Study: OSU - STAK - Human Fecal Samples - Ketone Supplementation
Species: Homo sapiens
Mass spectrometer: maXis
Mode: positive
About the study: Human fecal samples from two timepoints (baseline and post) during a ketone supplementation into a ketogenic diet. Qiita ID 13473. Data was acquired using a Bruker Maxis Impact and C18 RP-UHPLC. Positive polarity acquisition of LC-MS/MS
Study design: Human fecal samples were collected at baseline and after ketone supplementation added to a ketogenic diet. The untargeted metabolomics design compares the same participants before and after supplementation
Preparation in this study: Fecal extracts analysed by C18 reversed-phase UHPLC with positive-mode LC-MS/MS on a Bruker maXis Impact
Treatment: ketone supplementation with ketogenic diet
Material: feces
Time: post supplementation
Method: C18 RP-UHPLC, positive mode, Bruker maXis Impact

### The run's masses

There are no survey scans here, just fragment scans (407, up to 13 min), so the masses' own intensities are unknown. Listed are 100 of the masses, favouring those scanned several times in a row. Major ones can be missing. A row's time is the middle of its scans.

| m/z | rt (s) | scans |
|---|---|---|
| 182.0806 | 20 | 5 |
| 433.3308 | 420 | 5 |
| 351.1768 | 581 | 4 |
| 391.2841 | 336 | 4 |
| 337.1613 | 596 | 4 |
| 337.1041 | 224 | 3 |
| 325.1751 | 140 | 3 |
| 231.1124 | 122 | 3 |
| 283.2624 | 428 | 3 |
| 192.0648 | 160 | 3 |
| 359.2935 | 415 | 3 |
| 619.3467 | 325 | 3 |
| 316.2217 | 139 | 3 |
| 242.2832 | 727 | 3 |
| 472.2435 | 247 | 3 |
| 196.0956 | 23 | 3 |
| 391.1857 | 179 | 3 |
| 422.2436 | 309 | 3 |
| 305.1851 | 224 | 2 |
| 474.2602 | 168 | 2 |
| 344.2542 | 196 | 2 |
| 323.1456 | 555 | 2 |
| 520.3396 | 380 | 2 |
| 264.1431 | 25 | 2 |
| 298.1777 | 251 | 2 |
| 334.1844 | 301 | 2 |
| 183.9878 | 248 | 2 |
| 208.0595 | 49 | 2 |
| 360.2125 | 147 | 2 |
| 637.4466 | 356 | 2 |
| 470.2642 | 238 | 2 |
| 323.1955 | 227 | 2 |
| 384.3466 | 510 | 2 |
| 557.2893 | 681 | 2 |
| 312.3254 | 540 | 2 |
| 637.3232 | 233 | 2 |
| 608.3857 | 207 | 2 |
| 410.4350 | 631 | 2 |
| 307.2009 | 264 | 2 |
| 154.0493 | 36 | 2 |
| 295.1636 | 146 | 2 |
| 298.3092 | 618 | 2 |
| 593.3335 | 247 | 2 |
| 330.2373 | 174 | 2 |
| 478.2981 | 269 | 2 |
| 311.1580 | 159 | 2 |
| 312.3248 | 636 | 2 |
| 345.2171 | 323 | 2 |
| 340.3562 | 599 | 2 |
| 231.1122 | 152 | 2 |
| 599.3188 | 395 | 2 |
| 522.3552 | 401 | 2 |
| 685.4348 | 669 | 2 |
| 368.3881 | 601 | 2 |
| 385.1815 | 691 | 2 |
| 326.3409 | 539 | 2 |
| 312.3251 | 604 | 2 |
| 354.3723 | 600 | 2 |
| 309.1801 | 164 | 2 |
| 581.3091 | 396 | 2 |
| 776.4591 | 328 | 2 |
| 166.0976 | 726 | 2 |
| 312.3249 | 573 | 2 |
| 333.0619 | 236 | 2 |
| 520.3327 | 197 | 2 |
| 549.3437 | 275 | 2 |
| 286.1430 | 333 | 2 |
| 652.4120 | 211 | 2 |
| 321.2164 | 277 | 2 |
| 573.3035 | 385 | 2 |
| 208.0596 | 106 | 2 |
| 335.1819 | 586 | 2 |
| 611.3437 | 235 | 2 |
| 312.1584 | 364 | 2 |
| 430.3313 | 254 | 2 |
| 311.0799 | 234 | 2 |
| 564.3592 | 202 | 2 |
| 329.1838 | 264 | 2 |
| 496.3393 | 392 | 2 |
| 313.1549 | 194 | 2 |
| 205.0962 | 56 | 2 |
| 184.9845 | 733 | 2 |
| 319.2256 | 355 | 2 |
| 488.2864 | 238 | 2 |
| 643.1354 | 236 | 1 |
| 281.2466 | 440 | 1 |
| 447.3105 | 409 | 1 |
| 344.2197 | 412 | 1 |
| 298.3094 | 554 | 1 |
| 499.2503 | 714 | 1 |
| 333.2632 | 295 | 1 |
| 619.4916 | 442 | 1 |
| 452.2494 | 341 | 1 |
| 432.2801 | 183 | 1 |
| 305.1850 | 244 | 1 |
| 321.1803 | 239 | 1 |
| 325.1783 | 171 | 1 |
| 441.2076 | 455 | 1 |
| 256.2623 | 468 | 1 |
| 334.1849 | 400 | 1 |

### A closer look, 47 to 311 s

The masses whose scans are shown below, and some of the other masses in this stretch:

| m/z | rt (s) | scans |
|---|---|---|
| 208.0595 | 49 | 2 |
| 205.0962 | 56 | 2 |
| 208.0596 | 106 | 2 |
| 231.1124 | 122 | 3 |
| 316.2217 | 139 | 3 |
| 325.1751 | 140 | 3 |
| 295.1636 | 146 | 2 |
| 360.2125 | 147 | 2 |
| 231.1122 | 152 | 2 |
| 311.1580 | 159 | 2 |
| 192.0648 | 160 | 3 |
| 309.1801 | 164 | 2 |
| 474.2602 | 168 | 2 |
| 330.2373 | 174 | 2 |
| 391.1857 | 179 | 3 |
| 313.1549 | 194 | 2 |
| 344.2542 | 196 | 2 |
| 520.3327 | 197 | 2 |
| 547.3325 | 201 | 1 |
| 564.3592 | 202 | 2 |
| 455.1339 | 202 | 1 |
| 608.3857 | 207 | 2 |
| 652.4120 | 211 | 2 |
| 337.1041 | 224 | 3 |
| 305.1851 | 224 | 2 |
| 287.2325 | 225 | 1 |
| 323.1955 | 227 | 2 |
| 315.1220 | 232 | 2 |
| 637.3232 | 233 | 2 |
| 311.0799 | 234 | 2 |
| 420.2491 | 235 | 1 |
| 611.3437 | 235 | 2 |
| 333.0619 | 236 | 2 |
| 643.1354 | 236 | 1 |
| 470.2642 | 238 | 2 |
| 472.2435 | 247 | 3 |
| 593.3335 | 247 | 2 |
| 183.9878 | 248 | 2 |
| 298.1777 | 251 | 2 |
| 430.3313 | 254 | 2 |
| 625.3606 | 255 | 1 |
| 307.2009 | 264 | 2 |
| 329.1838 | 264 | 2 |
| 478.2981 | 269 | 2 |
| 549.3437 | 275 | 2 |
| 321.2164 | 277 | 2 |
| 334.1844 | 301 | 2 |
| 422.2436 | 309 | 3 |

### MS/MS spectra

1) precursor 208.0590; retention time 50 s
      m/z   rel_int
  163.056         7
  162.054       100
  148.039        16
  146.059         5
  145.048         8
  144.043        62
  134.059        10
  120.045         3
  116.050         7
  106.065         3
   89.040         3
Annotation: Ion C10H10NO4+, likely [M+H]+ of C10H9NO4; structure open.
Chance of each structure for C10H9NO4 [M+H]+: 2-(7-hydroxy-2-oxo-1,3-dihydroindol-3-yl)acetic acid, O=C(O)CC1C(=O)Nc2c(O)cccc21 (0.14) | 2-(6-hydroxy-2-oxo-1,3-dihydroindol-3-yl)acetic acid, O=C(O)CC1C(=O)Nc2cc(O)ccc21 (0.05) | 2-(5-hydroxy-2-oxo-1,3-dihydroindol-3-yl)acetic acid, O=C(O)CC1C(=O)Nc2ccc(O)cc21 (in silico) (0.03) | something else (0.78)
Annotated peaks: 116.050: C8H6N+ (C2H4O4 lost) | 134.059: C8H8NO+ (C2H2O3 lost) | 144.043: C9H6NO+ (CH2O2 + H2O lost) | 146.059: C9H8NO+ (CH2O3 lost) | 148.039: C8H6NO2+ (C2H4O2 lost) | 162.054: C9H8NO2+ (CH2O2 lost)

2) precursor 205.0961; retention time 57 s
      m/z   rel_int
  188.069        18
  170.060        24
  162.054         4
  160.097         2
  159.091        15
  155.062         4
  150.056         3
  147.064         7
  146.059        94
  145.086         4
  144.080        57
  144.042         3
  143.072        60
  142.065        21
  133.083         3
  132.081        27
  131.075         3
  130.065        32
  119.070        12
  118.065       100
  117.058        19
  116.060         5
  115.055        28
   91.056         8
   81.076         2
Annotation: Tryptophan, C11H12N2O2, [M+H]+, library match (level 2). SMILES c1ccc2[nH]cc(CC(N)C(=O)O)c2c1.
Annotated peaks: 115.055: C9H7+ (C2H6N2O2 lost) | 117.058: C8H7N+• | 118.065: C8H8N+ from *c1c[nH]c2ccccc12 | 130.065: C9H8N+ indolylmethyl (quinolinium) | 132.081: C9H10N+ from *Cc1c[nH]c2ccccc12 | 142.065: C10H8N+ (CH5NO2 lost) | 143.072: C10H9N+• | 144.080: C10H10N+ (CH3NO2 lost) | 146.059: C9H8NO+ (C2H5NO lost) | 159.091: C10H11N2+ tryptophan immonium | 170.060: C11H8NO+ (H2O + NH3 lost)

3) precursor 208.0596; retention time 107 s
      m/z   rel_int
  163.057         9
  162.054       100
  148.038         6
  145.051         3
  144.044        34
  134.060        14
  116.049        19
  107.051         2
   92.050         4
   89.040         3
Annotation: Ion C10H10NO4+, likely [M+H]+ of C10H9NO4; structure open. Class: Indoles and derivatives.
Chance of each structure for C10H9NO4 [M+H]+: 2-(7-hydroxy-2-oxo-1,3-dihydroindol-3-yl)acetic acid, O=C(O)CC1C(=O)Nc2c(O)cccc21 (0.14) | 2-(6-hydroxy-2-oxo-1,3-dihydroindol-3-yl)acetic acid, O=C(O)CC1C(=O)Nc2cc(O)ccc21 (0.05) | 2-(5-hydroxy-2-oxo-1,3-dihydroindol-3-yl)acetic acid, O=C(O)CC1C(=O)Nc2ccc(O)cc21 (in silico) (0.03) | something else (0.78)
Annotated peaks: 116.049: C8H6N+ (C2H4O4 lost) | 134.060: C8H8NO+ (C2H2O3 lost) | 144.044: C9H6NO+ (CH2O2 + H2O lost) | 148.038: C8H6NO2+ (C2H4O2 lost) | 162.054: C9H8NO2+ (CH2O2 lost)

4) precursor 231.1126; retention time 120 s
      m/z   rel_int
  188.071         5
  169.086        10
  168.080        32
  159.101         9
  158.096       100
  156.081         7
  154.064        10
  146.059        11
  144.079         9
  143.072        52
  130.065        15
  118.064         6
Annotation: [M+H]+ of Tetrahydroharman-3-carboxylic acid (C13H14N2O2); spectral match. CC1NC(C(=O)O)Cc2c1[nH]c1ccccc21.
Annotated peaks: 118.064: C8H8N+ | 130.065: C9H8N+ indolylmethyl (quinolinium) | 143.072: C10H9N+• | 154.064: C11H8N+ (C2H7NO2 lost) | 156.081: C11H10N+ (C2H5NO2 lost) | 158.096: C11H12N+ (C2H3NO2 lost) | 168.080: C12H10N+ (CH5NO2 lost) | 188.071: C11H10NO2+ (C2H5N lost)

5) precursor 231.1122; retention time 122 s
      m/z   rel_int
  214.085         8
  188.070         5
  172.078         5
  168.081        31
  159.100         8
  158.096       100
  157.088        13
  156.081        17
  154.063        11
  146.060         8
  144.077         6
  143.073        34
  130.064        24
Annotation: [M+H]+ of Tetrahydroharman-3-carboxylic acid (C13H14N2O2); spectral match. CC1NC(C(=O)O)Cc2c1[nH]c1ccccc21.
Annotated peaks: 130.064: C9H8N+ indolylmethyl (quinolinium) | 143.073: C10H9N+• | 146.060: C9H8NO+ (C4H7NO lost) | 156.081: C11H10N+ (C2H5NO2 lost) | 157.088: C11H11N+• | 158.096: C11H12N+ (C2H3NO2 lost) | 168.081: C12H10N+ (CH5NO2 lost) | 188.070: C11H10NO2+ (C2H5N lost)

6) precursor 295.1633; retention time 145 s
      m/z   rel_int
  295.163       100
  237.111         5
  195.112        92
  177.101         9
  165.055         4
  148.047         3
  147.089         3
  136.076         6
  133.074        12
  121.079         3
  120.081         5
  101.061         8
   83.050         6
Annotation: The ion is C15H23N2O4+.
Annotated peaks: 83.050: C5H7O+ | 120.081: C8H10N+ | 136.076: C8H10NO+ | 195.112: C10H15N2O2+ | 237.111: C13H17O4+ (C2H6N2 lost) | 295.163: precursor

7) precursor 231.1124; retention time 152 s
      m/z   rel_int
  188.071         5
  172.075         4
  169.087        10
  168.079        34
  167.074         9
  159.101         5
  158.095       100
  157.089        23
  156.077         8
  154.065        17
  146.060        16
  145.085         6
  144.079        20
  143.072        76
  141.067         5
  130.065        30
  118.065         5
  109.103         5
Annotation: Neutral formula C13H14N2O2 ([M+H]+); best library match Tetrahydroharman-3-carboxylic acid, SMILES CC1NC(C(=O)O)Cc2c1[nH]c1ccccc21.
Annotated peaks: 118.065: C8H8N+ | 130.065: C9H8N+ indolylmethyl (quinolinium) | 143.072: C10H9N+• | 146.060: C9H8NO+ (C4H7NO lost) | 154.065: C11H8N+ (C2H7NO2 lost) | 157.089: C11H11N+• | 158.095: C11H12N+ (C2H3NO2 lost) | 169.087: C12H11N+•

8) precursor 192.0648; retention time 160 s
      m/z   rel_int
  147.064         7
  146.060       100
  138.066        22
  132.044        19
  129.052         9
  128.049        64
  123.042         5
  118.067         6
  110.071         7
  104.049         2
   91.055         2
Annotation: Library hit: (2-oxo-2,3-dihydro-1H-indol-3-yl)acetic acid; C10H9NO3; [M+H]+; O=C(O)CC1C(O)=Nc2ccccc21. Could also be 2-oxo-1,2,3,4-tetrahydroquinoline-4-carboxylic acid (O=C1CC(C(=O)O)c2ccccc2N1).
Annotated peaks: 104.049: C7H6N+ (C3H4O3 lost) | 128.049: C9H6N+ (CH2O2 + H2O lost) | 132.044: C8H6NO+ (C2H4O2 lost) | 146.060: C9H8NO+ (CH2O2 lost)

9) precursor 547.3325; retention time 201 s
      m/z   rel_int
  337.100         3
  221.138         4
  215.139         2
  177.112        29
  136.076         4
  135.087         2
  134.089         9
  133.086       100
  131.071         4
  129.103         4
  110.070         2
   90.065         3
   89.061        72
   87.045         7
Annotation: [M+H]+ of C24H50O13, probably dodecaethylene glycol, OCCOCCOCCOCCOCCOCCOCCOCCOCCOCCOCCOCCO. Class: Organooxygen compounds. This scan alone may not settle the call.
Chance of each structure for C24H50O13 [M+H]+: dodecaethylene glycol, OCCOCCOCCOCCOCCOCCOCCOCCOCCOCCOCCOCCO (0.76) | OCCOCCOCCOCCOCCOCCCCOCCOCCOCCOCCOCCOO (0.05) | something else (0.19)
Annotated peaks: 133.086: C6H13O3+ from *CCOCCOCCO | 177.112: C8H17O4+ from *CCOCCOCCOCCO | 221.138: C10H21O5+ from *CCOCCOCCOCCOCCO

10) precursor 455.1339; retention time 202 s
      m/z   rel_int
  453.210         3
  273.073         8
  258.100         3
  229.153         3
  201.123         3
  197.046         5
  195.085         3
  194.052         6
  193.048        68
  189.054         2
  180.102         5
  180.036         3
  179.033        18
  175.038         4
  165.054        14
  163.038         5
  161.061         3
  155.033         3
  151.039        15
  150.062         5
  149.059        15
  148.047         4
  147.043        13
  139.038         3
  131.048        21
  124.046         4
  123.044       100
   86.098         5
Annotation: Tentative composition C24H23O9+.
Annotated peaks: 123.044: C7H7O2+ | 147.043: C9H7O2+ | 149.059: C9H9O2+ | 151.039: C8H7O3+ | 165.054: C9H9O3+ | 179.033: C9H7O4+ | 193.048: C10H9O4+

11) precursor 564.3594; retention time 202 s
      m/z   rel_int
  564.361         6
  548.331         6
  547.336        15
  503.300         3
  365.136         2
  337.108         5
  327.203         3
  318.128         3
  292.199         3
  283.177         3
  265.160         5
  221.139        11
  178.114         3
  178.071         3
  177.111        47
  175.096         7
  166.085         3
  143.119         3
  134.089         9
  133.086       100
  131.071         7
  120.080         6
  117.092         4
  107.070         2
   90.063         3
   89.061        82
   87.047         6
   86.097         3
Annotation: Appears at about the same time as scan 9, and the two masses fit one molecule, C24H50O13, as [M+H]+ there and [M+NH4]+ here. dodecaethylene glycol, OCCOCCOCCOCCOCCOCCOCCOCCOCCOCCOCCOCCO; C24H50O13, [M+NH4]+. No standard was run.
Chance of each structure for C24H50O13 [M+NH4]+: dodecaethylene glycol, OCCOCCOCCOCCOCCOCCOCCOCCOCCOCCOCCOCCO (0.94) | something else (0.06)
Annotated peaks: 131.071: C6H11O3+ | 133.086: C6H13O3+ from *CCOCCOCCO | 175.096: C8H15O4+ | 177.111: C8H17O4+ from *CCOCCOCCOCCO | 221.139: C13H19NO2+• | 564.361: precursor

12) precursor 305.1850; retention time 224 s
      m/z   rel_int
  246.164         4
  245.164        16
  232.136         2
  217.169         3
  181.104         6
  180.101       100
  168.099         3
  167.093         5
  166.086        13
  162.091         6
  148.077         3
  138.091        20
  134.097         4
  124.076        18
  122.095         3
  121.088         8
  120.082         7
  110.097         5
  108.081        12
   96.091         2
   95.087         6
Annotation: The ion is C17H25N2O3+.
Annotated peaks: 108.081: C7H10N+ | 110.097: C7H12N+ | 124.076: C7H10NO+ | 138.091: C8H12NO+ | 162.091: C10H12NO+ | 166.086: C9H12NO2+ | 180.101: C10H14NO2+ | 245.164: C15H21N2O+ (C2H4O2 lost)

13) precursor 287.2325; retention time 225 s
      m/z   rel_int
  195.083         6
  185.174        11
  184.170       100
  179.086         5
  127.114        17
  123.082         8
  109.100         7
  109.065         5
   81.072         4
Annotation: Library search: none. Formula candidates: C15H31N2O3+ 0.31.

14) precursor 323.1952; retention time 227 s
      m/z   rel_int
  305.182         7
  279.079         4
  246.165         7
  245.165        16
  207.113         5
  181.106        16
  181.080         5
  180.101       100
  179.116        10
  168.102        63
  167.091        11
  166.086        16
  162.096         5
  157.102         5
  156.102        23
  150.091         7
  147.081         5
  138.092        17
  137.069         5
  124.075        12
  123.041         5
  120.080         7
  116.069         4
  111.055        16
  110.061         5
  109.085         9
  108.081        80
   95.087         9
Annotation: Tentative composition C17H27N2O4+.
Annotated peaks: 108.081: C7H10N+ | 111.055: C5H7N2O+ | 120.080: C8H10N+ | 124.075: C7H10NO+ | 138.092: C8H12NO+ | 150.091: C9H12NO+ | 156.102: C8H14NO2+ | 157.102: C12H13+ | 166.086: C9H12NO2+ | 168.102: C9H14NO2+ | 180.101: C10H14NO2+ | 207.113: C11H15N2O2+ | 245.165: C15H21N2O+ (C2H6O3 lost)

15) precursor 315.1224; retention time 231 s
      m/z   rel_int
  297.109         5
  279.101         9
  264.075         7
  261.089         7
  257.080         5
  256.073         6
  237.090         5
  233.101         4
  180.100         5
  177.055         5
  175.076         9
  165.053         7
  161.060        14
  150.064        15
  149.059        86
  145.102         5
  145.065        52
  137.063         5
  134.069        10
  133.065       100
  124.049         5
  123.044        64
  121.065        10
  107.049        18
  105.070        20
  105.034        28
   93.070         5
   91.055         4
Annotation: Ion C18H19O5+, likely [M+H]+ of C18H18O5; structure open.
Chance of each structure for C18H18O5 [M+H]+: 5-Hydroxyenterolactone, O=C1OCC(Cc2cccc(O)c2)C1Cc1cc(O)cc(O)c1 (0.21) | 4'-Hydroxyenterolactone, O=C1OCC(Cc2ccc(O)c(O)c2)C1Cc1cccc(O)c1 (0.10) | 4-Hydroxyenterolactone, O=C1OCC(Cc2cccc(O)c2)C1Cc1ccc(O)c(O)c1 (0.08) | 2-Hydroxyenterolactone, O=C1OCC(Cc2cccc(O)c2)C1Cc1cccc(O)c1O (0.04) | 6-Hydroxyenterolactone, O=C1OCC(Cc2cccc(O)c2)C1Cc1cc(O)ccc1O (0.04) | something else (0.53)
Annotated peaks: 93.070: C7H9+ | 105.034: C7H5O+ | 105.070: C8H9+ | 107.049: C7H7O+ | 121.065: C8H9O+ | 123.044: C7H7O2+ | 133.065: C9H9O+ | 145.065: C10H9O+ | 145.102: C11H13+ | 149.059: C9H9O2+ | 161.060: C10H9O2+ | 165.053: C9H9O3+ | 177.055: C10H9O3+ | 237.090: C16H13O2+ (C2H6O3 lost) | 257.080: C15H13O4+ (C3H6O lost) | 279.101: C18H15O3+ (2 H2O lost)

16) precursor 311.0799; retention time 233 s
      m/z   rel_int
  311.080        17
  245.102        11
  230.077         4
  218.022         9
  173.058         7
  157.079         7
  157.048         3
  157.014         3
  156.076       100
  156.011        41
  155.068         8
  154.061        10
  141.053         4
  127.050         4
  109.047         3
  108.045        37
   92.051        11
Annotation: [M+H]+ of C12H14N4O4S, probably Sulfadimethoxine, COc1cc(NS(=O)(=O)c2ccc(N)cc2)nc(OC)n1. Class: Benzene and substituted derivatives.
Chance of each structure for C12H14N4O4S [M+H]+: Sulfadimethoxine, COc1cc(NS(=O)(=O)c2ccc(N)cc2)nc(OC)n1 (0.79) | sulphamoprine, COc1cc(OC)nc(NS(=O)(=O)c2ccc(N)cc2)n1 (0.09) | Sulfadoxine, COc1ncnc(NS(=O)(=O)c2ccc(N)cc2)c1OC (0.05) | something else (0.07)
Annotated peaks: 108.045: C6H6NO+ | 154.061: C6H8N3O2+ from *Nc1cc(OC)nc(OC)n1 | 156.011: C6H6NO2S+ from *S(=O)(=O)c1ccc(N)cc1 | 156.076: C6H10N3O2+ from *Nc1cc(OC)nc(OC)n1 | 218.022: C6H8N3O4S+ from *S(=O)(=O)Nc1cc(OC)nc(OC)n1 | 245.102: C12H13N4O2+ (H2O2S lost) | 311.080: precursor

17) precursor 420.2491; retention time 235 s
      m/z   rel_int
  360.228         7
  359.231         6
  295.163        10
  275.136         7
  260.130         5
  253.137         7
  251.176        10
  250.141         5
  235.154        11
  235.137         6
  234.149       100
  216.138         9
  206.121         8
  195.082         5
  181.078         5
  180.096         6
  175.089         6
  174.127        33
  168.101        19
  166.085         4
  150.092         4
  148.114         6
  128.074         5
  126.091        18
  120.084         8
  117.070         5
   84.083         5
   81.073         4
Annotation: Tentative composition C22H34N3O5+.
Annotated peaks: 117.070: C9H9+ | 126.091: C7H12NO+ | 150.092: C9H12NO+ | 168.101: C9H14NO2+ | 174.127: C12H16N+ | 216.138: C14H18NO+ | 234.149: C14H20NO2+ | 251.176: C14H23N2O2+ | 359.231: C21H31N2O3+ (CH3NO2 lost) | 360.228: C20H30N3O3+ (C2H4O2 lost)

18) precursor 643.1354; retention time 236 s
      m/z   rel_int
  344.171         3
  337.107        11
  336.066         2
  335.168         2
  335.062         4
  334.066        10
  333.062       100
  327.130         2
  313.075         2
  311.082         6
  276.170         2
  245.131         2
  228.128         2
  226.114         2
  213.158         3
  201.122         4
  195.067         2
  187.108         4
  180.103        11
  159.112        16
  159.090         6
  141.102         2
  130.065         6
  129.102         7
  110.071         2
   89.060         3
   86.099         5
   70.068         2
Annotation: Elutes with scan 16, and the two masses fit one molecule, C12H14N4O4S, as [M+H]+ there and [2M+Na]+ here. So this ion is probably C24H28N8NaO8S2+.
Annotated peaks: 129.102: C6H13N2O+ | 130.065: C9H8N+ | 159.112: C7H15N2O2+

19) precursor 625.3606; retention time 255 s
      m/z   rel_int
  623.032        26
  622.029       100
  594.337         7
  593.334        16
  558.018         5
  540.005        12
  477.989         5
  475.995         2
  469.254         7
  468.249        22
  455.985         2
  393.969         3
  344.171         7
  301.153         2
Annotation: Tentative composition C34H49N4O7+. This scan alone may not settle the call. Some main peaks are unassigned, so the spectrum may be mixed.

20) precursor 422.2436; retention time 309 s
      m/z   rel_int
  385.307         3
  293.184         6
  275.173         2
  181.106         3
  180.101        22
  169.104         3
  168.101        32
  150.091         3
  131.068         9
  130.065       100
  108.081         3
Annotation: Ion C25H32N3O3+, likely [M+H]+ of C25H31N3O3; structure open.
Annotated peaks: 130.065: C9H8N+ | 168.101: C9H14NO2+ | 180.101: C10H14NO2+ | 293.184: C16H25N2O3+

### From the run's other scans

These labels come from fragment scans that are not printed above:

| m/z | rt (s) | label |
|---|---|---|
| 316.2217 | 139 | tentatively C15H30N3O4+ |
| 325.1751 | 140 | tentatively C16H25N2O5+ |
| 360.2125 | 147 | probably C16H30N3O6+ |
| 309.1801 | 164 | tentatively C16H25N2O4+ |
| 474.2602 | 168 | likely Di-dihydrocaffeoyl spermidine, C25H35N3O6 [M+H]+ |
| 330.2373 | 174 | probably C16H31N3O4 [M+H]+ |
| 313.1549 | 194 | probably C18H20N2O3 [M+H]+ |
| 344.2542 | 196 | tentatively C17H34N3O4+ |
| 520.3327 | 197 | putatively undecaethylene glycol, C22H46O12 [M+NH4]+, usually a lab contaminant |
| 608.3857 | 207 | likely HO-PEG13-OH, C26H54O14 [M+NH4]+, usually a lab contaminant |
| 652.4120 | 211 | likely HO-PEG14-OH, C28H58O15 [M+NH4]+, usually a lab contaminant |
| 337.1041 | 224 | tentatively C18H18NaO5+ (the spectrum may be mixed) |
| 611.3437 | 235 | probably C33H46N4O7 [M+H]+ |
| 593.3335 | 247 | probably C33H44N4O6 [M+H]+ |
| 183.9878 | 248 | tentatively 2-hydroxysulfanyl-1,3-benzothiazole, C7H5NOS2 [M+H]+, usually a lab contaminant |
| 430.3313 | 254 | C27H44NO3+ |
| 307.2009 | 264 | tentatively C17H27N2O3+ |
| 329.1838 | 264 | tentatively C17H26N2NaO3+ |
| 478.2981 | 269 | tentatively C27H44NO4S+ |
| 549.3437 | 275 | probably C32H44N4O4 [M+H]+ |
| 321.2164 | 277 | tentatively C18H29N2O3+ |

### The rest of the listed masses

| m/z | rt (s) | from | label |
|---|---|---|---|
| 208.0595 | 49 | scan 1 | probably C10H9NO4 [M+H]+ |
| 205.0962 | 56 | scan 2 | putatively Tryptophan, C11H12N2O2 [M+H]+ |
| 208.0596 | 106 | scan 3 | probably C10H9NO4 [M+H]+ |
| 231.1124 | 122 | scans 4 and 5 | putatively Tetrahydroharman-3-carboxylic acid, C13H14N2O2 [M+H]+ |
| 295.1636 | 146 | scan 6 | C15H23N2O4+ |
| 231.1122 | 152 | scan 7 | putatively Tetrahydroharman-3-carboxylic acid, C13H14N2O2 [M+H]+ |
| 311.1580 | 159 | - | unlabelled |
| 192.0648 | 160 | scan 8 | putatively (2-oxo-2,3-dihydro-1H-indol-3-yl)acetic acid or an isomer, C10H9NO3 [M+H]+ |
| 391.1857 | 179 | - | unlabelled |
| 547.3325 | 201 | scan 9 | likely dodecaethylene glycol, C24H50O13 [M+H]+, usually a lab contaminant |
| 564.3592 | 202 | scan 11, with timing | probably [M+NH4]+ of the molecule that gives 547.3325 (likely dodecaethylene glycol), usually a lab contaminant |
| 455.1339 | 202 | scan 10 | tentatively C24H23O9+ |
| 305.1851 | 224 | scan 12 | C17H25N2O3+ |
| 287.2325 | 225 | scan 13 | unlabelled |
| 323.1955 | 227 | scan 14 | tentatively C17H27N2O4+ |
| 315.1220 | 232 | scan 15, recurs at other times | probably C18H18O5 [M+H]+ (perhaps background, or a peak's tail) |
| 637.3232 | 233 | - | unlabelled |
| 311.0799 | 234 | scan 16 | likely Sulfadimethoxine, C12H14N4O4S [M+H]+, often an added standard |
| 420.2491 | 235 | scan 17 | tentatively C22H34N3O5+ |
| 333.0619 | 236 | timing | probably [M+Na]+ of the molecule that gives 311.0799 (likely Sulfadimethoxine), often an added standard |
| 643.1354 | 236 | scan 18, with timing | probably [2M+Na]+ of the molecule that gives 311.0799 (likely Sulfadimethoxine), often an added standard |
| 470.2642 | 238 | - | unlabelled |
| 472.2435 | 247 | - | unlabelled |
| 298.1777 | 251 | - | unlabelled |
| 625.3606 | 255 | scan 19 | tentatively C34H49N4O7+ (the spectrum may be mixed) |
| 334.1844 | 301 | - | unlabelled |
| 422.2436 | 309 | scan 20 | probably C25H31N3O3 [M+H]+ |

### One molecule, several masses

- At 201 s, 2 masses probably come from one molecule, likely dodecaethylene glycol (C24H50O13), usually a lab contaminant: 547.3325 [M+H]+ and 564.3592 [M+NH4]+.
- At 234 s, 3 masses probably come from one molecule, likely Sulfadimethoxine (C12H14N4O4S), often an added standard: 311.0799 [M+H]+, 333.0619 [M+Na]+ and 643.1354 [2M+Na]+.